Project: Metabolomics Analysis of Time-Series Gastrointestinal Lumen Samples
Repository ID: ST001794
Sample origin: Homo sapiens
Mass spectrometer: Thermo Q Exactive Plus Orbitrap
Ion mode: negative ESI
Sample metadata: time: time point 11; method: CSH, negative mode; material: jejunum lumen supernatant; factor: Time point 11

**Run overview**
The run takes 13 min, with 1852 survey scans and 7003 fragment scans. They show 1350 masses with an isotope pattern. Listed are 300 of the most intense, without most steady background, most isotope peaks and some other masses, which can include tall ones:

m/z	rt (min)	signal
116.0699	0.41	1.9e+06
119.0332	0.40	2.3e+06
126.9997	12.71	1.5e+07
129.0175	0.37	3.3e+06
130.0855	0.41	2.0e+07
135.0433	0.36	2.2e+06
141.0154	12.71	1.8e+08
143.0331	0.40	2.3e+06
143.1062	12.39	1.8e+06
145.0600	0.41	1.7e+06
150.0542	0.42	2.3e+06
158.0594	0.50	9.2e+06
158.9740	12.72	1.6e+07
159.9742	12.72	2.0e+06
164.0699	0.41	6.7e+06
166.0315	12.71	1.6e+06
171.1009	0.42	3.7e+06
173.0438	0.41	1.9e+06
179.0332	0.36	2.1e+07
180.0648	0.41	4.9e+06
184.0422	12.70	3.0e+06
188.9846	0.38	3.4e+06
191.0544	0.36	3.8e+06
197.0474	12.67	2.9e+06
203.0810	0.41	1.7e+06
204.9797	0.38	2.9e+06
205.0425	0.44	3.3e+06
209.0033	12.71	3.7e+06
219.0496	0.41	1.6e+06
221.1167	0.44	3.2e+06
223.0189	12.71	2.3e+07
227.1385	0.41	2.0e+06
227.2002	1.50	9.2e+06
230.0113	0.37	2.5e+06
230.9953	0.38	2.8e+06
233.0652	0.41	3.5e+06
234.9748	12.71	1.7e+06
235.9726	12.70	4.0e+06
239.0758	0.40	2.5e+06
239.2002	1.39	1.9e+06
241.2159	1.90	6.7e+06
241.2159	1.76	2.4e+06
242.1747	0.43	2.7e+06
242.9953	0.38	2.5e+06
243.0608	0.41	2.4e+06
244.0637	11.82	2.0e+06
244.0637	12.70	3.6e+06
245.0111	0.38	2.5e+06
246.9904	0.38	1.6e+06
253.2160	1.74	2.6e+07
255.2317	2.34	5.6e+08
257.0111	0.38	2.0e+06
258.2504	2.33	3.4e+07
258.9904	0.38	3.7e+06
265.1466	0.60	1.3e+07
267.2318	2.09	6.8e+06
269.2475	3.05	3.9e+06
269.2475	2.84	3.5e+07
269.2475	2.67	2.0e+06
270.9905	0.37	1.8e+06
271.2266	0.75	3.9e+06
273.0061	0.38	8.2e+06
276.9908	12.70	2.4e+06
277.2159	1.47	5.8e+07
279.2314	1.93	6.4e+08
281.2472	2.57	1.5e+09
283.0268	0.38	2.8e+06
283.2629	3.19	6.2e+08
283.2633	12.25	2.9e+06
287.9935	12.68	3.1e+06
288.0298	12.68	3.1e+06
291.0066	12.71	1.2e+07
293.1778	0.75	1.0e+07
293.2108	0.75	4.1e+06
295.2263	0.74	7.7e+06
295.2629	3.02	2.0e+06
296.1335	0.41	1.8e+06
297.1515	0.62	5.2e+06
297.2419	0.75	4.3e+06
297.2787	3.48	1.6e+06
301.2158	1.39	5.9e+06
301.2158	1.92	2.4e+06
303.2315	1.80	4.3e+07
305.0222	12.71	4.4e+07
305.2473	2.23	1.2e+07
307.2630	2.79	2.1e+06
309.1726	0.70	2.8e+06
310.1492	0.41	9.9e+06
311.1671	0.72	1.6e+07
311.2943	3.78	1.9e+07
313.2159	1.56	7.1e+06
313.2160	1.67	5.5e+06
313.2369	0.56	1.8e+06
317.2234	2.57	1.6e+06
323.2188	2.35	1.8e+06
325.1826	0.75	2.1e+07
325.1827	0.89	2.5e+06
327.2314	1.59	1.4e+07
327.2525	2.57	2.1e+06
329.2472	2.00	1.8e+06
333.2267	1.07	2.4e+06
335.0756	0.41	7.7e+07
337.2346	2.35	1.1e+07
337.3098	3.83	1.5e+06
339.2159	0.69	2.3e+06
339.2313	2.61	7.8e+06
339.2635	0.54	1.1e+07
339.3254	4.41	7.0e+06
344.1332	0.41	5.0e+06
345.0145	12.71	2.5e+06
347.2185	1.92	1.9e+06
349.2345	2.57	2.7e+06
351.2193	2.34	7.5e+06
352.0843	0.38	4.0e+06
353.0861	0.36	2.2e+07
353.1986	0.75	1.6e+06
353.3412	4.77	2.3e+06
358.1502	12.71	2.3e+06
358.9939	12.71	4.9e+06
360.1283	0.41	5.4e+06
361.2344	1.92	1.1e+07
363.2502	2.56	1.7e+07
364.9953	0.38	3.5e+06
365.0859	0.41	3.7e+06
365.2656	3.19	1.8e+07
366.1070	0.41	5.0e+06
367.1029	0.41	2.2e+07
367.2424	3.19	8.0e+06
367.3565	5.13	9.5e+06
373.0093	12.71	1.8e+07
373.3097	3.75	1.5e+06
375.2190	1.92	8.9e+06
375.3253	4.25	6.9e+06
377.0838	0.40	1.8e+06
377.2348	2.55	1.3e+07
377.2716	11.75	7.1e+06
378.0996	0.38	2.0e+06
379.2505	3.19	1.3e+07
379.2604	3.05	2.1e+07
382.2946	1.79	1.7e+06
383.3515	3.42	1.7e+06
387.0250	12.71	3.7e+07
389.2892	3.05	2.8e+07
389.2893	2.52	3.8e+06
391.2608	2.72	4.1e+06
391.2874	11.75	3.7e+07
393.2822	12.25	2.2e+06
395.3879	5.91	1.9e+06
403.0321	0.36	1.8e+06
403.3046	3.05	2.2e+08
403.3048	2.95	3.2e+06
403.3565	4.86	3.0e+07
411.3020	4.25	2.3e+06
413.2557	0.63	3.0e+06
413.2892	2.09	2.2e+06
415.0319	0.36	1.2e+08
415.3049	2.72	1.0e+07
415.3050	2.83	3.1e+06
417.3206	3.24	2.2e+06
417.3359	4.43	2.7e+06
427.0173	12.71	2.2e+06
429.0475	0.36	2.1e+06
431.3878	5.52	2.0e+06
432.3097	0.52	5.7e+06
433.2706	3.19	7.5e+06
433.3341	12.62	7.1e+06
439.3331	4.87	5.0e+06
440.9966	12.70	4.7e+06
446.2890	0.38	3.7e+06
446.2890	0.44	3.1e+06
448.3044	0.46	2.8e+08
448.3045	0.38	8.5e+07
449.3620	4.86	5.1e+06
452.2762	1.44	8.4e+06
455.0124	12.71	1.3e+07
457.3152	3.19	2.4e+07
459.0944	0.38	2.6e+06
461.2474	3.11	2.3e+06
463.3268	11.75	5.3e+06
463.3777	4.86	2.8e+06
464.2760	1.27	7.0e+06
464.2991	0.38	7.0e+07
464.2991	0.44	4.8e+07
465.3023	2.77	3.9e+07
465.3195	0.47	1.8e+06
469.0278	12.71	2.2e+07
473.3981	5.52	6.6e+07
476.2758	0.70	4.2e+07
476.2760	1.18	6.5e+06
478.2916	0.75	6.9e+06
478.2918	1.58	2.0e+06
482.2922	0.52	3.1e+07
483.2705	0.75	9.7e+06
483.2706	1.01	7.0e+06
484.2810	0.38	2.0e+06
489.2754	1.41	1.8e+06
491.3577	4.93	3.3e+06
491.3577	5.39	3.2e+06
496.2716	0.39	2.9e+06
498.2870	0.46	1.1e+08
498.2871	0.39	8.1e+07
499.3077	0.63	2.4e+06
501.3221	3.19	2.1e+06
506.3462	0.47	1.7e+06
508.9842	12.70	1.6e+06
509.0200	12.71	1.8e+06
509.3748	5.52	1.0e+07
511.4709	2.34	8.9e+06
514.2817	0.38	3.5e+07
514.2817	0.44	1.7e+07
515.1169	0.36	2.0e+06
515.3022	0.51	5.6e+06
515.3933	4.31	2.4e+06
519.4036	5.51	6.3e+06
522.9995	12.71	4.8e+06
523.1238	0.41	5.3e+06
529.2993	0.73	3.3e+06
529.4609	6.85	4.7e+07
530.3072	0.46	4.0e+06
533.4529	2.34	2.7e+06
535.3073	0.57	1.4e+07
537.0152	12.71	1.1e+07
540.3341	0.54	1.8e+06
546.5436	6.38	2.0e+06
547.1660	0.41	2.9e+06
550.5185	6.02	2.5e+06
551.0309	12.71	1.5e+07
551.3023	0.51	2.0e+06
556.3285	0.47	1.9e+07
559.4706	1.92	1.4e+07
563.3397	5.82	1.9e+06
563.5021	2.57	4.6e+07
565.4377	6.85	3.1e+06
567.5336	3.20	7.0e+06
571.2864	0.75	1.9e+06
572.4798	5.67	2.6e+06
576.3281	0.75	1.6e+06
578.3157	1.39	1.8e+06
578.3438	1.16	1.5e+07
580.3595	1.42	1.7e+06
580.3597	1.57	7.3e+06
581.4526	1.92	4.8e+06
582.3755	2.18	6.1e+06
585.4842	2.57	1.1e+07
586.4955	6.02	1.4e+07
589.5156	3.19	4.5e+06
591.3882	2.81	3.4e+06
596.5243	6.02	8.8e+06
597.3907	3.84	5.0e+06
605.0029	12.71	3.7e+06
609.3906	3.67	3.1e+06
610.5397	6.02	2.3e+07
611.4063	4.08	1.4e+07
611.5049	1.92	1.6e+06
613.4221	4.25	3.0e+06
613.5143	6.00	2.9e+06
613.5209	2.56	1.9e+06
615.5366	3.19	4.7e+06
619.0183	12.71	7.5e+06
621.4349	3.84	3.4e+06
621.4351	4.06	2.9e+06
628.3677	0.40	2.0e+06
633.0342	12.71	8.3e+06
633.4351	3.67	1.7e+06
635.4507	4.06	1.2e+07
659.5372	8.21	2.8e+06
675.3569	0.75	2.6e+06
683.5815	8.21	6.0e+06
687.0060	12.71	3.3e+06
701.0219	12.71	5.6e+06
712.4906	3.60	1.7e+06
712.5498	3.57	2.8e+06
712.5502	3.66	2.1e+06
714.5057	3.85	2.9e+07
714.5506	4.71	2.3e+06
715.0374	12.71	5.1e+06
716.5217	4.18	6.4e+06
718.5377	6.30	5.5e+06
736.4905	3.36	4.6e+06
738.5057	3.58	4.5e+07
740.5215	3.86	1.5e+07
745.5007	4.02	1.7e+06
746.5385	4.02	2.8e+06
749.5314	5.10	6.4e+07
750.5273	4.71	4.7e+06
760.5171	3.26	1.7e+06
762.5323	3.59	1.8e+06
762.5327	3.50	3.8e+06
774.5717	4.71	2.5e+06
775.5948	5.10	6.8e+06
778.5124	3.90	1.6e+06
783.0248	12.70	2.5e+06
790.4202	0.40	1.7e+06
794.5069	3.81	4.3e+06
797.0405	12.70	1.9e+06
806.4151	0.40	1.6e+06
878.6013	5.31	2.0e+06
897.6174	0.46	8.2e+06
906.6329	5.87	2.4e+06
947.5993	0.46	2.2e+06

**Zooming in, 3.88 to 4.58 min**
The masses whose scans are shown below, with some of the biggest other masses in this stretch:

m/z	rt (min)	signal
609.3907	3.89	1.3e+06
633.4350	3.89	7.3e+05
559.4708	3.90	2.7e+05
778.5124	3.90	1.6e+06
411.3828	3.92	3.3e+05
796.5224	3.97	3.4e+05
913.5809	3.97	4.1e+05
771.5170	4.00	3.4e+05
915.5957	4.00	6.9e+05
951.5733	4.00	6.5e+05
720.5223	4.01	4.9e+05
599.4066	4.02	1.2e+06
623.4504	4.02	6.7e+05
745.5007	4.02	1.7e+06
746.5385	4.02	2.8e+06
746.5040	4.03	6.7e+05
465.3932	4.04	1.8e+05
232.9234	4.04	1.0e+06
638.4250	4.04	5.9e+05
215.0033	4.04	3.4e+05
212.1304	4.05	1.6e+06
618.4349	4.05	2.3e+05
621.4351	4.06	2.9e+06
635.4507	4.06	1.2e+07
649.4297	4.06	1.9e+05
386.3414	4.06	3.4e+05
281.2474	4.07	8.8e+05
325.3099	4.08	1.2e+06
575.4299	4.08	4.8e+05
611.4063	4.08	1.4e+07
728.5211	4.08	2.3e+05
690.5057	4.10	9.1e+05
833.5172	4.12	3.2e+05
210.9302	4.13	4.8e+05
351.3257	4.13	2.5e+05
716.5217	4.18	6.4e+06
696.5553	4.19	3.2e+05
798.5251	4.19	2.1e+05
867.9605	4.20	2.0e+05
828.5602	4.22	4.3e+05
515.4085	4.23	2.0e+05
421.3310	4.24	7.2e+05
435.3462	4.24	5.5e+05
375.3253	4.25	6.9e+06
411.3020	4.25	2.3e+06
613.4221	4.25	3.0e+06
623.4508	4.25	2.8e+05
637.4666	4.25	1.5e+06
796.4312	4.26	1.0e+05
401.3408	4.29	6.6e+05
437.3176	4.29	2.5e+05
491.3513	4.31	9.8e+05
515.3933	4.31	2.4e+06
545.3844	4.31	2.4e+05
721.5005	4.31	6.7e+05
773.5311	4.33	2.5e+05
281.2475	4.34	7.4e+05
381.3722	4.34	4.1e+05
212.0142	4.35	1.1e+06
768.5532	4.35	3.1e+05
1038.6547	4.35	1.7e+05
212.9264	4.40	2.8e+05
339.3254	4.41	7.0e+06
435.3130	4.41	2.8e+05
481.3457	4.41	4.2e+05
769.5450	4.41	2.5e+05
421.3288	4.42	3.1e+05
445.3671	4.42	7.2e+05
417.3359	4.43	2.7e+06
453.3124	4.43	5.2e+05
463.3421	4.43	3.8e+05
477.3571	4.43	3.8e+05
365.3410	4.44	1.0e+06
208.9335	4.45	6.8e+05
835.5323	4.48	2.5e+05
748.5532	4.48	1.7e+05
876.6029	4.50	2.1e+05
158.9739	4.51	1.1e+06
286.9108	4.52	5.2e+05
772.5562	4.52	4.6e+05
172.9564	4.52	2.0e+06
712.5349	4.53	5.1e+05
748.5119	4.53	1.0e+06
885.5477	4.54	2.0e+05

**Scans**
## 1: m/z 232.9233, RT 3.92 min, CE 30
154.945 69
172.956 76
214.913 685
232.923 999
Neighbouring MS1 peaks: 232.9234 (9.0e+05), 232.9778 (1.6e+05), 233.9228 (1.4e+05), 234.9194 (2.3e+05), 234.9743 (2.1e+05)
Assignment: Likely inorganic or metal-containing ion.

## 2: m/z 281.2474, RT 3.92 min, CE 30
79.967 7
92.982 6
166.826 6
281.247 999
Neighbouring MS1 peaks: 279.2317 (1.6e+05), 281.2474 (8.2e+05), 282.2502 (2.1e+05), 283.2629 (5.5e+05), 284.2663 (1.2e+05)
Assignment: Ion formula probably C18H33O2-. Possibly formed in the source.

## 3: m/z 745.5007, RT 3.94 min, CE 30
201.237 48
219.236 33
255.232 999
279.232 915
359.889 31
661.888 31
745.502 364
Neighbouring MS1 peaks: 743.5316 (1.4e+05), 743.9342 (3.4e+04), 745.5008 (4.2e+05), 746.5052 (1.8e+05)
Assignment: Ion formula probably C40H74O10P-.
Assigned peaks: 255.232 C16H31O2-; 745.502 precursor

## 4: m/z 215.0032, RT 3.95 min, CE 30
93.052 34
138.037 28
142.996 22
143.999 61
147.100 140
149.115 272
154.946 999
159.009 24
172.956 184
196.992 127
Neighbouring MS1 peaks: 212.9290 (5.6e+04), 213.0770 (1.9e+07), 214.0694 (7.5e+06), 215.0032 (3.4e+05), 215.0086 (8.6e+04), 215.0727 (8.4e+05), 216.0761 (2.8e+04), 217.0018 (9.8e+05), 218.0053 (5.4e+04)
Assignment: Formula candidates: C8H8ClN2OS- 0.43; C7H8N2O2PS- 0.08. The spectrum may be mixed.

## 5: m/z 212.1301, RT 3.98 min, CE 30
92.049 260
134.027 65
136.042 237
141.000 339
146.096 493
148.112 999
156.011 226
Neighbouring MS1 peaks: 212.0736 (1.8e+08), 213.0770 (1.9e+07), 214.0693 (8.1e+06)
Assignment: Not annotated. The spectrum may be mixed.

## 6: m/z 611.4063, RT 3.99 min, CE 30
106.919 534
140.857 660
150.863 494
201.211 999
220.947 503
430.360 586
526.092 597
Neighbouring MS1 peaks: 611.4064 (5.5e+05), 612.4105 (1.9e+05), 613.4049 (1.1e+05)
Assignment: Ion formula probably C35H60ClO6-. Another ion of the same compound would help confirm this. Some main peaks are unassigned, so the spectrum may be mixed.

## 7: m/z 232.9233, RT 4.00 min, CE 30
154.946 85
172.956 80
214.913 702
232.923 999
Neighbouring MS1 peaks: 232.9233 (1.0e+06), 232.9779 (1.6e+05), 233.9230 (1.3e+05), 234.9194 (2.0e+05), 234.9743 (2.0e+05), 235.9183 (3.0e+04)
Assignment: Likely inorganic or metal-containing ion.

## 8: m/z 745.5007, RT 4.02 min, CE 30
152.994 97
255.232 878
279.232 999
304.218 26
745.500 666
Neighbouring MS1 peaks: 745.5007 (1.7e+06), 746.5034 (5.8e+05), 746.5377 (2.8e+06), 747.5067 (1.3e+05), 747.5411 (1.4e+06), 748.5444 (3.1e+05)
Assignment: Level 3: PG 16:0_18:2 | C40H75O10P | [M-H]-.
Assigned peaks: 152.994 C3H6O5P-; 255.232 C16H31O2-; 279.232 C18H31O2-; 745.500 precursor

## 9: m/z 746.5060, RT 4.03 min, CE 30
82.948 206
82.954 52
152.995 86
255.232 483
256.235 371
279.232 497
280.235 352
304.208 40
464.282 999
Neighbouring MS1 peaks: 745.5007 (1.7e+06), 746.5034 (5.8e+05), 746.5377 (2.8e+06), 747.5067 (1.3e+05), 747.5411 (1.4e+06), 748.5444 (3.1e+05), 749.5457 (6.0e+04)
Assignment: Ion formula probably C40H74O10P-. What was isolated is the M+1 isotope of that ion. The spectrum may be mixed.

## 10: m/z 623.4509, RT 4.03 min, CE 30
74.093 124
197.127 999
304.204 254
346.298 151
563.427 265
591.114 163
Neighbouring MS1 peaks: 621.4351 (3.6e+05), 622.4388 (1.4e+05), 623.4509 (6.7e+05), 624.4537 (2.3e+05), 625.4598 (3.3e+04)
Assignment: Neutral losses: C2H4O2 to 563.427. Formula candidates: C37H59N4O4- 0.08.

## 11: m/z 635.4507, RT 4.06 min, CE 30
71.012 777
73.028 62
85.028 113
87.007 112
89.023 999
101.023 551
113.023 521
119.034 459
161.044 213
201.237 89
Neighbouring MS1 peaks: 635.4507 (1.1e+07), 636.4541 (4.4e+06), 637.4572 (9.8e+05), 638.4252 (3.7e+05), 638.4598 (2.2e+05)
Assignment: Elutes with scan 6, and the two masses fit one molecule, C35H60O6, as [M+Cl]- there and [M+CH3COO]- here. Tentatively Daucosterol, CCC(CCC(C)C1CCC2C3CC=C4CC(OC5OC(CO)C(O)C(O)C5O)CCC4(C)C3CCC12C)C(C)C or a related isomer (C35H60O6, [M+CH3COO]-).
Assigned peaks: 71.012 C3H3O2-; 73.028 C3H5O2-; 85.028 C4H5O2-; 89.023 C3H5O3-; 101.023 C4H5O3-; 113.023 C5H5O3-; 119.034 C4H7O4-; 161.044 C6H9O5-

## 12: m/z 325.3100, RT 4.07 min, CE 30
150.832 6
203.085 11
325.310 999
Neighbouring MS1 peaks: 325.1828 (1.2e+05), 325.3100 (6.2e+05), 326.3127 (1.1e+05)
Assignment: Ion formula probably C21H41O2-. This scan alone may not settle the call.

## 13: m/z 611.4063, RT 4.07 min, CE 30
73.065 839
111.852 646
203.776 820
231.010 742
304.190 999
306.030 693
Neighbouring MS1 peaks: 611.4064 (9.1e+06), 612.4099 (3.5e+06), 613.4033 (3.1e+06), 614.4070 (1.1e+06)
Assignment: Appears at about the same time as scan 11, and the two masses fit one molecule, C35H60O6, as [M+CH3COO]- there and [M+Cl]- here. The ion is then C35H60ClO6-.

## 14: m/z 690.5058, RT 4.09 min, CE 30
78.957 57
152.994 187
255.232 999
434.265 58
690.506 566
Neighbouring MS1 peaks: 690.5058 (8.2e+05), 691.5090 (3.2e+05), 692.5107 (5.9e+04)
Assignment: Composition C37H73NO8P-; not identified further.
Assigned peaks: 152.994 C3H6O5P-; 255.232 C16H31O2-; 434.265 C21H41NO6P-; 690.506 precursor

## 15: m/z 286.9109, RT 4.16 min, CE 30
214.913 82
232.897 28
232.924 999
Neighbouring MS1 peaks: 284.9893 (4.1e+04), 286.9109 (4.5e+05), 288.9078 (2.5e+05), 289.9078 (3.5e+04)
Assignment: Likely inorganic or metal-containing ion. This scan alone may not settle the call.

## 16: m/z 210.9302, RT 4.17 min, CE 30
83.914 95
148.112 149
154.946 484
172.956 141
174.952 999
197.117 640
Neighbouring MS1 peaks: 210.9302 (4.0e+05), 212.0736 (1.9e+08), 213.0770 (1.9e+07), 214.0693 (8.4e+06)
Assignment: Likely inorganic or metal-containing ion.

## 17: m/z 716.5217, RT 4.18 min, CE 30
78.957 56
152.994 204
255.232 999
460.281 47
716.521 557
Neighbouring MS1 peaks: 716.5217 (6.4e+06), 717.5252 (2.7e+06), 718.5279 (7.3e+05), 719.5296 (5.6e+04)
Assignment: Ion C39H75NO8P-, likely [M-H]- of C39H76NO8P; structure open.
Assigned peaks: 78.957 O3P-; 152.994 C3H6O5P-; 255.232 C16H31O2-; 460.281 C23H43NO6P-; 716.521 precursor

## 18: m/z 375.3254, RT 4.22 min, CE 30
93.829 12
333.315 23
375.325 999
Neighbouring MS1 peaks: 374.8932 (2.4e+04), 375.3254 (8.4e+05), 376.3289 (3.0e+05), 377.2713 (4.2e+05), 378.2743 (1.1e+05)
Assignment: Ion C25H43O2-, likely [M-H]- of C25H44O2; structure open. This scan alone may not settle the call.
Ranked candidates for C25H44O2 [M-H]-: 5-Nonadecylresorcinol, CCCCCCCCCCCCCCCCCCCc1cc(O)cc(O)c1, p=0.41; CC(C)CCCCCCCCCCCCCCCCc1cc(O)cc(O)c1 (in silico), p=0.06; CC(C)(C)CCCCCCc1c(O)cc(O)cc1CCCCCC(C)(C)C, p=0.04; CC(C)(C)CCCCCCc1cc(O)cc(O)c1CCCCCC(C)(C)C, p=0.03; other, p=0.46
Assigned peaks: 333.315 C23H41O- loss of C2H2O; 375.325 precursor

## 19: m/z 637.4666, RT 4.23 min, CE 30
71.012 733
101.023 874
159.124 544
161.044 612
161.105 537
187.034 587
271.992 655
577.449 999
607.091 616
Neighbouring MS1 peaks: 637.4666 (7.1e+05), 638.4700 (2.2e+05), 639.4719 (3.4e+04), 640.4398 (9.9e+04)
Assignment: Ion formula probably C37H65O8-. Some main peaks are unassigned, so the spectrum may be mixed.

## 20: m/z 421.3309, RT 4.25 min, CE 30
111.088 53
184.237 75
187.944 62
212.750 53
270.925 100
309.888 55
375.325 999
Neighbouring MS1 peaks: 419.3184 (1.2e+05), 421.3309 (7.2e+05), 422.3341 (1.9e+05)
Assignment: Composition C26H45O4-; not identified further.
Assigned peaks: 375.325 C25H43O2- loss of CH2O2

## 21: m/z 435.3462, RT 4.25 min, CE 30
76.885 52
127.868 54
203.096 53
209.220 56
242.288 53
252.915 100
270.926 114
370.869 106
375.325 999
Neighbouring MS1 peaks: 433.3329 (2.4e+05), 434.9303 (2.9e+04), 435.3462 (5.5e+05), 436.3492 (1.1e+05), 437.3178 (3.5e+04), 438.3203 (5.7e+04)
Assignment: Ion formula probably C27H47O4-. Another ion of the same compound would help confirm this.
Assigned peaks: 375.325 C25H43O2- loss of C2H4O2

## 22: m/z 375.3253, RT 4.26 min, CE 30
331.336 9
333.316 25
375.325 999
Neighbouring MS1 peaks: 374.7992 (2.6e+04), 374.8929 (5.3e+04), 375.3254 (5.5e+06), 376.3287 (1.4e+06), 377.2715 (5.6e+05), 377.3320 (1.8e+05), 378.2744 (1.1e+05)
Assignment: Composition C25H43O2-; not identified further. This scan alone may not settle the call.

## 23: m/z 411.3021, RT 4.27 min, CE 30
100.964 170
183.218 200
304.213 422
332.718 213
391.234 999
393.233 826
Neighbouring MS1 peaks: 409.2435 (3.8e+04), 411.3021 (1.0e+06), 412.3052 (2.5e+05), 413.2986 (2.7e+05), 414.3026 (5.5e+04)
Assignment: Elutes with scan 18, and together they fit one molecule, C25H44O2, as [M-H]- there and [M+Cl]- here. That would make the ion C25H44ClO2-.

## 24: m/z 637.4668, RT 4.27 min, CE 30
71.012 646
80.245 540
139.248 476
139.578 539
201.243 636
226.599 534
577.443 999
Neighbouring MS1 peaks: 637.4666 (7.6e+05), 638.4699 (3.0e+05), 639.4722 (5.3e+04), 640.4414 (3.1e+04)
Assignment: Composition C37H65O8-; not identified further. Some main peaks are unassigned, so the spectrum may be mixed.

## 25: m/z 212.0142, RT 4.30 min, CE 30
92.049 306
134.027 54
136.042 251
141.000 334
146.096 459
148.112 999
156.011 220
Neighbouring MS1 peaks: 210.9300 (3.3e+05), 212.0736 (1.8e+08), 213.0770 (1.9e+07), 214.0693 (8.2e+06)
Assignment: Unassigned. The spectrum may be mixed.

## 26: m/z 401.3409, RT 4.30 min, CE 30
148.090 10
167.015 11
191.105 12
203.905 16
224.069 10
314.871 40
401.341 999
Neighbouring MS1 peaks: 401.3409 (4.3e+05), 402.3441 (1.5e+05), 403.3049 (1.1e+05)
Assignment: Ion formula probably C27H45O2-. This scan alone may not settle the call.

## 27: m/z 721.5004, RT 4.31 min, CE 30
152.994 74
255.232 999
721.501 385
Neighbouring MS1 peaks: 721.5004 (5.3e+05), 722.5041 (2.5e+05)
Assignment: phosphatidylglycerol (or its isomer BMP); PG 16:0_16:0; C38H75O10P; [M-H]-.
Assigned peaks: 152.994 C3H6O5P-; 255.232 C16H31O2-; 721.501 precursor

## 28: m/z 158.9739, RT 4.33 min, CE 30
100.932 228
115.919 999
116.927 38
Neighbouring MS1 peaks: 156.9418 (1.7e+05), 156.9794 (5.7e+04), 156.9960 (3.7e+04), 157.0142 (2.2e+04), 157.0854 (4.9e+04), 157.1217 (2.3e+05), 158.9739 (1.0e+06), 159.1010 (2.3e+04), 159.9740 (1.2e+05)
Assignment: Likely inorganic or metal-containing ion.

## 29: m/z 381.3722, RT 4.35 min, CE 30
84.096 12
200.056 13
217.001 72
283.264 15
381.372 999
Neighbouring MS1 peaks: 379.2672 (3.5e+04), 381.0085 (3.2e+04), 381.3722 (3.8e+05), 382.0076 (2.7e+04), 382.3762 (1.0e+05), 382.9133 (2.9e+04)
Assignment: Ion formula probably C25H49O2-.

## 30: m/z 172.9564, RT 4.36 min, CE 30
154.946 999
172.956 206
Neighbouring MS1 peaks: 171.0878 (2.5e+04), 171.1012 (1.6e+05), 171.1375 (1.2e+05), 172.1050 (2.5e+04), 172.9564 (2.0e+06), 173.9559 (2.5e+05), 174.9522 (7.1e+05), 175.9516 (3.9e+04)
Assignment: Ion formula probably C7H3Cl2O-. Possibly formed in the source.

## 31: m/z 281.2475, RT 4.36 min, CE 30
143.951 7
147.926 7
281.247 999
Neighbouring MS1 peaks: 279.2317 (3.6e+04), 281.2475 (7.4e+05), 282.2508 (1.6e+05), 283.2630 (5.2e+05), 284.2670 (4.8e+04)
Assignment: Ion formula probably C18H33O2-. This scan alone may not settle the call.

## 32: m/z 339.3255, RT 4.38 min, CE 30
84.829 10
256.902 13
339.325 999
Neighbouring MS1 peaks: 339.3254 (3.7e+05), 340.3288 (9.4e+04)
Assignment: Ion formula probably C22H43O2-. This scan alone may not settle the call.

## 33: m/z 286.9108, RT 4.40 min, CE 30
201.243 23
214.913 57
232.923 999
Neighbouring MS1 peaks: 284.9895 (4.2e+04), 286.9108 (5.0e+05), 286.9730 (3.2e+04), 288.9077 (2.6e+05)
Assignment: Likely inorganic or metal-containing ion. This scan alone may not settle the call.

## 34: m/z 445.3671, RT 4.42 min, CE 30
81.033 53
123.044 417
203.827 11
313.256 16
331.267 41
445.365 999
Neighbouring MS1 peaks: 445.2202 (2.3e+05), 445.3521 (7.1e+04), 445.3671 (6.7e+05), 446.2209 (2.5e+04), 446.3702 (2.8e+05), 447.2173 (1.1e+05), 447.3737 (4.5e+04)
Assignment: [M-H]- of C29H50O3; probably 5-(2'-Oxotricosyl)Resorcinol, CCCCCCCCCCCCCCCCCCCCCC(=O)Cc1cc(O)cc(O)c1 or a near isomer.
Assigned peaks: 81.033 C5H5O-; 123.044 C7H7O2-; 445.365 precursor

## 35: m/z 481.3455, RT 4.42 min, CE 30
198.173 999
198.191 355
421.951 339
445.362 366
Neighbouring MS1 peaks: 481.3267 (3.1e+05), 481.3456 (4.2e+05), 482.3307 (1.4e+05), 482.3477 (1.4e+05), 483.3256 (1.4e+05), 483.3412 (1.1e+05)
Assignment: Appears at about the same time as scan 34, and together they fit one molecule, C29H50O3, as [M-H]- there and [M+Cl]- here. The ion is then C29H50ClO3-.

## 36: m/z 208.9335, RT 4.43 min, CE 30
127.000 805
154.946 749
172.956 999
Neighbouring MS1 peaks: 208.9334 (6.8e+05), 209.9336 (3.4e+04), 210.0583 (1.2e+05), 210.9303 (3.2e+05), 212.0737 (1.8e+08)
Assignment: Ion formula probably C7H4Cl3O-. This scan alone may not settle the call.

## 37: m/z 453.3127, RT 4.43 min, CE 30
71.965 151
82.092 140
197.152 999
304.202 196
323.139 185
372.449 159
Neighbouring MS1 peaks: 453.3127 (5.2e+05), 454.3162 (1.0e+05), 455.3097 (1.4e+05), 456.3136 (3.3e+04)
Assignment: Composition C27H46ClO3-; not identified further. Another ion of the same compound would help confirm this. Some main peaks are unassigned, so the spectrum may be mixed.

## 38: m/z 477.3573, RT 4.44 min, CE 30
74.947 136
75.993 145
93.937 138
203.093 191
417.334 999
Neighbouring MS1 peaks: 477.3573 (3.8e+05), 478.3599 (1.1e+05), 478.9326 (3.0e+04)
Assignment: Comes out with scan 37, and the two masses fit one molecule, C27H46O3, as [M+Cl]- there and [M+CH3COO]- here. That would make the ion C29H49O5-.
Assigned peaks: 417.334 C27H45O3- loss of C2H4O2

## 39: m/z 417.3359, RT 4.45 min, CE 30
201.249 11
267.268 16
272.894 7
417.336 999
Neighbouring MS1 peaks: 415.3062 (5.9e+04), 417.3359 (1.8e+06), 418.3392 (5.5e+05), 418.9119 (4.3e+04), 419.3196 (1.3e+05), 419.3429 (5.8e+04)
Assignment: Elutes with scan 37, and together they fit one molecule, C27H46O3, as [M+Cl]- there and [M-H]- here. So this ion is probably C27H45O3-.

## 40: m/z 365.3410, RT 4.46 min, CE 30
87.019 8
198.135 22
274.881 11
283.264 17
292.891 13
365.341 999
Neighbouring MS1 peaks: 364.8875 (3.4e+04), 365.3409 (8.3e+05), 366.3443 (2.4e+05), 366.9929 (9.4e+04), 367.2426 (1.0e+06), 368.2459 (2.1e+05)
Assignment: Ion formula probably C24H45O2-.

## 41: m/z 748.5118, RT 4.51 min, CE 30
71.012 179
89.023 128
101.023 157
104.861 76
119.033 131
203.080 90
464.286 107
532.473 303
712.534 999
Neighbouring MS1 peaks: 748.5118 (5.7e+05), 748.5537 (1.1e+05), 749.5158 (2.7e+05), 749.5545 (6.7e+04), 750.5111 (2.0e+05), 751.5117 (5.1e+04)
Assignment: Ion C40H75ClNO9-, likely [M+Cl]- of C40H75NO9; structure open.
Assigned peaks: 89.023 C3H5O3-; 101.023 C4H5O3-; 532.473 C36H65Cl-•; 712.534 C40H74NO9- loss of HCl

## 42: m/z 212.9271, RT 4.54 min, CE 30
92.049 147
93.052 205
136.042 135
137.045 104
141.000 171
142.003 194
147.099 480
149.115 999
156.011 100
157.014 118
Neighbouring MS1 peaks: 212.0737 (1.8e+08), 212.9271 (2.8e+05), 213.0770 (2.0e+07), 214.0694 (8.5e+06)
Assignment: Not annotated. The spectrum may be mixed.

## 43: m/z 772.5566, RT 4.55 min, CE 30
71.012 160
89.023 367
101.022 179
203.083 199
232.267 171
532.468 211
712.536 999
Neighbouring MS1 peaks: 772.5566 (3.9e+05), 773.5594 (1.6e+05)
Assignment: Appears at about the same time as scan 41, and together they fit one molecule, C40H75NO9, as [M+Cl]- there and [M+CH3COO]- here. The ion is then C42H78NO11-.

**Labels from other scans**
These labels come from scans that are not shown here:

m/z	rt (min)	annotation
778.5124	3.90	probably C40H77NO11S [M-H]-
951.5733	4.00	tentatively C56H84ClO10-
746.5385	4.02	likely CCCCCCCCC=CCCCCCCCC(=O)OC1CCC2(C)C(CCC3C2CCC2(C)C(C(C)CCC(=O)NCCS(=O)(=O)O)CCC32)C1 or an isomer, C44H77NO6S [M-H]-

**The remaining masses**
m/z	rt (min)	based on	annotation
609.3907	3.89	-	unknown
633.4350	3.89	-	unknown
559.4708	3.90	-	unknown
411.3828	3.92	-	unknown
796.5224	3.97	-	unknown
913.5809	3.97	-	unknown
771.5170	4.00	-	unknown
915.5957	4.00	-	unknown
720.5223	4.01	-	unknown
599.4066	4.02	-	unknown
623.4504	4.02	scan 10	unknown
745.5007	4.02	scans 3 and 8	PG 16:0_18:2 or its isomer BMP, C40H75O10P [M-H]-
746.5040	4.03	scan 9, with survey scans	probably an isotope peak of 745.5007
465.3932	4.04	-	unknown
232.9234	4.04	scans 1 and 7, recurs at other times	probably an inorganic or metal-containing ion (perhaps background, or a peak's tail)
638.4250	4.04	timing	probably [M+NO3]- of the molecule that gives 635.4507 (tentatively Daucosterol or an isomer)
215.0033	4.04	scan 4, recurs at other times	unknown (perhaps background, or a peak's tail)
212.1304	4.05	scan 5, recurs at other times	unknown (perhaps background, or a peak's tail)
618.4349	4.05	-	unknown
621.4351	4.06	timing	probably [M+HCOO]- of the molecule that gives 635.4507 (tentatively Daucosterol or an isomer)
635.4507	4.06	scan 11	tentatively Daucosterol or an isomer, C35H60O6 [M+CH3COO]-
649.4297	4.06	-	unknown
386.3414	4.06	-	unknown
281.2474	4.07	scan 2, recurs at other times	tentatively C18H33O2- (perhaps background, or a peak's tail)
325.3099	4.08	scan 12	tentatively C21H41O2-
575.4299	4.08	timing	probably [M-H]- of the molecule that gives 635.4507 (tentatively Daucosterol or an isomer)
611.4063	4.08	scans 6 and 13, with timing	probably [M+Cl]- of the molecule that gives 635.4507 (tentatively Daucosterol or an isomer)
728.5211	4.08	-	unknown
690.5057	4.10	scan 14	C37H73NO8P-
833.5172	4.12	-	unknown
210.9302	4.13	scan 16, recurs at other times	probably an inorganic or metal-containing ion (perhaps background, or a peak's tail)
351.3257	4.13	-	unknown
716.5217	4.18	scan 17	probably C39H76NO8P [M-H]-
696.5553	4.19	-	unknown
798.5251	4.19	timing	probably [M-H+CH3COONa]- of the molecule that gives 716.5217 (C39H76NO8P)
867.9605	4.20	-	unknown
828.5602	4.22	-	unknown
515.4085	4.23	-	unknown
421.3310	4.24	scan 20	C26H45O4-
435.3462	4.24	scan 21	tentatively C27H47O4-
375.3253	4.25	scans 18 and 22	probably C25H44O2 [M-H]-
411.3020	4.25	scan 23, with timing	probably [M+Cl]- of the molecule that gives 375.3253 (C25H44O2)
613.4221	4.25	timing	probably [M+Cl]- of the molecule that gives 637.4666 (tentatively C35H62O6)
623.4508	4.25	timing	probably [M+HCOO]- of the molecule that gives 637.4666 (tentatively C35H62O6)
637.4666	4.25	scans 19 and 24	tentatively C37H65O8- (the spectrum may be mixed), which with 623.4508 and 613.4221 fits [M+CH3COO]- of C35H62O6
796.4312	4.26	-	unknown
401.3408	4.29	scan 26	tentatively C27H45O2-
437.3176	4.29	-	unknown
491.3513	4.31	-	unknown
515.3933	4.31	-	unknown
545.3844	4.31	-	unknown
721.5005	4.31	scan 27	PG 16:0_16:0 or its isomer BMP, C38H75O10P [M-H]-
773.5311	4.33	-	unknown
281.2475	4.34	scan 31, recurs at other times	tentatively C18H33O2- (perhaps background, or a peak's tail)
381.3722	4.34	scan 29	tentatively C25H49O2-
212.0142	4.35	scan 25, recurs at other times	unknown (perhaps background, or a peak's tail)
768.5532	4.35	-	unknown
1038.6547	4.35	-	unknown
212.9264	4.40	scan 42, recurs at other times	unknown (perhaps background, or a peak's tail)
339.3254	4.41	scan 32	tentatively C22H43O2-
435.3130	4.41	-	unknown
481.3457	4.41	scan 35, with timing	probably [M+Cl]- of the molecule that gives 445.3671 (likely 5-(2'-Oxotricosyl)Resorcinol or an isomer)
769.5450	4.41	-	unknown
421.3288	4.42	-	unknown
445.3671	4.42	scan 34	likely 5-(2'-Oxotricosyl)Resorcinol or an isomer, C29H50O3 [M-H]-
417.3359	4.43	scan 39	probably C27H45O3-, which with 463.3421, 477.3571 and 453.3124 fits [M-H]- of C27H46O3
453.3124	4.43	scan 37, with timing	probably [M+Cl]- of the molecule that gives 417.3359 (C27H46O3)
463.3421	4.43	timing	probably [M+HCOO]- of the molecule that gives 417.3359 (C27H46O3)
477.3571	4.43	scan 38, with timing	probably [M+CH3COO]- of the molecule that gives 417.3359 (C27H46O3)
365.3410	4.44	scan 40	tentatively C24H45O2-
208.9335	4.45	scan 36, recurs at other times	tentatively C7H4Cl3O- (perhaps background, or a peak's tail)
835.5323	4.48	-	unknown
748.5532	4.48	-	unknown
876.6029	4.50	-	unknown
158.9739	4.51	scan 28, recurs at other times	probably an inorganic or metal-containing ion (perhaps background, or a peak's tail)
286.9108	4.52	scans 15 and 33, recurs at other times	probably an inorganic or metal-containing ion (perhaps background, or a peak's tail)
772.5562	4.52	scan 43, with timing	probably [M+CH3COO]- of the molecule that gives 748.5119 (C40H75NO9)
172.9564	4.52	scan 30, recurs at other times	tentatively C7H3Cl2O- (perhaps background, or a peak's tail)
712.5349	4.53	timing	probably [M-H]- of the molecule that gives 748.5119 (C40H75NO9)
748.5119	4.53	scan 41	probably C40H75NO9 [M+Cl]-
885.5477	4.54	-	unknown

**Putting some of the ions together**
- At 4.06 min, 5 masses probably come from one molecule, tentatively Daucosterol or an isomer (C35H60O6): 635.4507 [M+CH3COO]-, 575.4299 [M-H]-, 621.4351 [M+HCOO]-, 611.4063 [M+Cl]- and 638.4250 [M+NO3]-.
- At 4.18 min, 2 masses probably come from one molecule, C39H76NO8P: 716.5217 [M-H]- and 798.5251 [M-H+CH3COONa]-.
- At 4.25 min, 2 masses probably come from one molecule, C25H44O2: 375.3253 [M-H]- and 411.3020 [M+Cl]-.
- At 4.25 min, 3 masses probably come from one molecule, C35H62O6: 637.4666 [M+CH3COO]-, 623.4508 [M+HCOO]- and 613.4221 [M+Cl]-.
- At 4.42 min, 2 masses probably come from one molecule, likely 5-(2'-Oxotricosyl)Resorcinol or an isomer (C29H50O3): 445.3671 [M-H]- and 481.3457 [M+Cl]-.
- At 4.43 min, 4 masses probably come from one molecule, C27H46O3: 417.3359 [M-H]-, 463.3421 [M+HCOO]-, 477.3571 [M+CH3COO]- and 453.3124 [M+Cl]-.
- At 4.53 min, 3 masses probably come from one molecule, C40H75NO9: 748.5119 [M+Cl]-, 712.5349 [M-H]- and 772.5562 [M+CH3COO]-.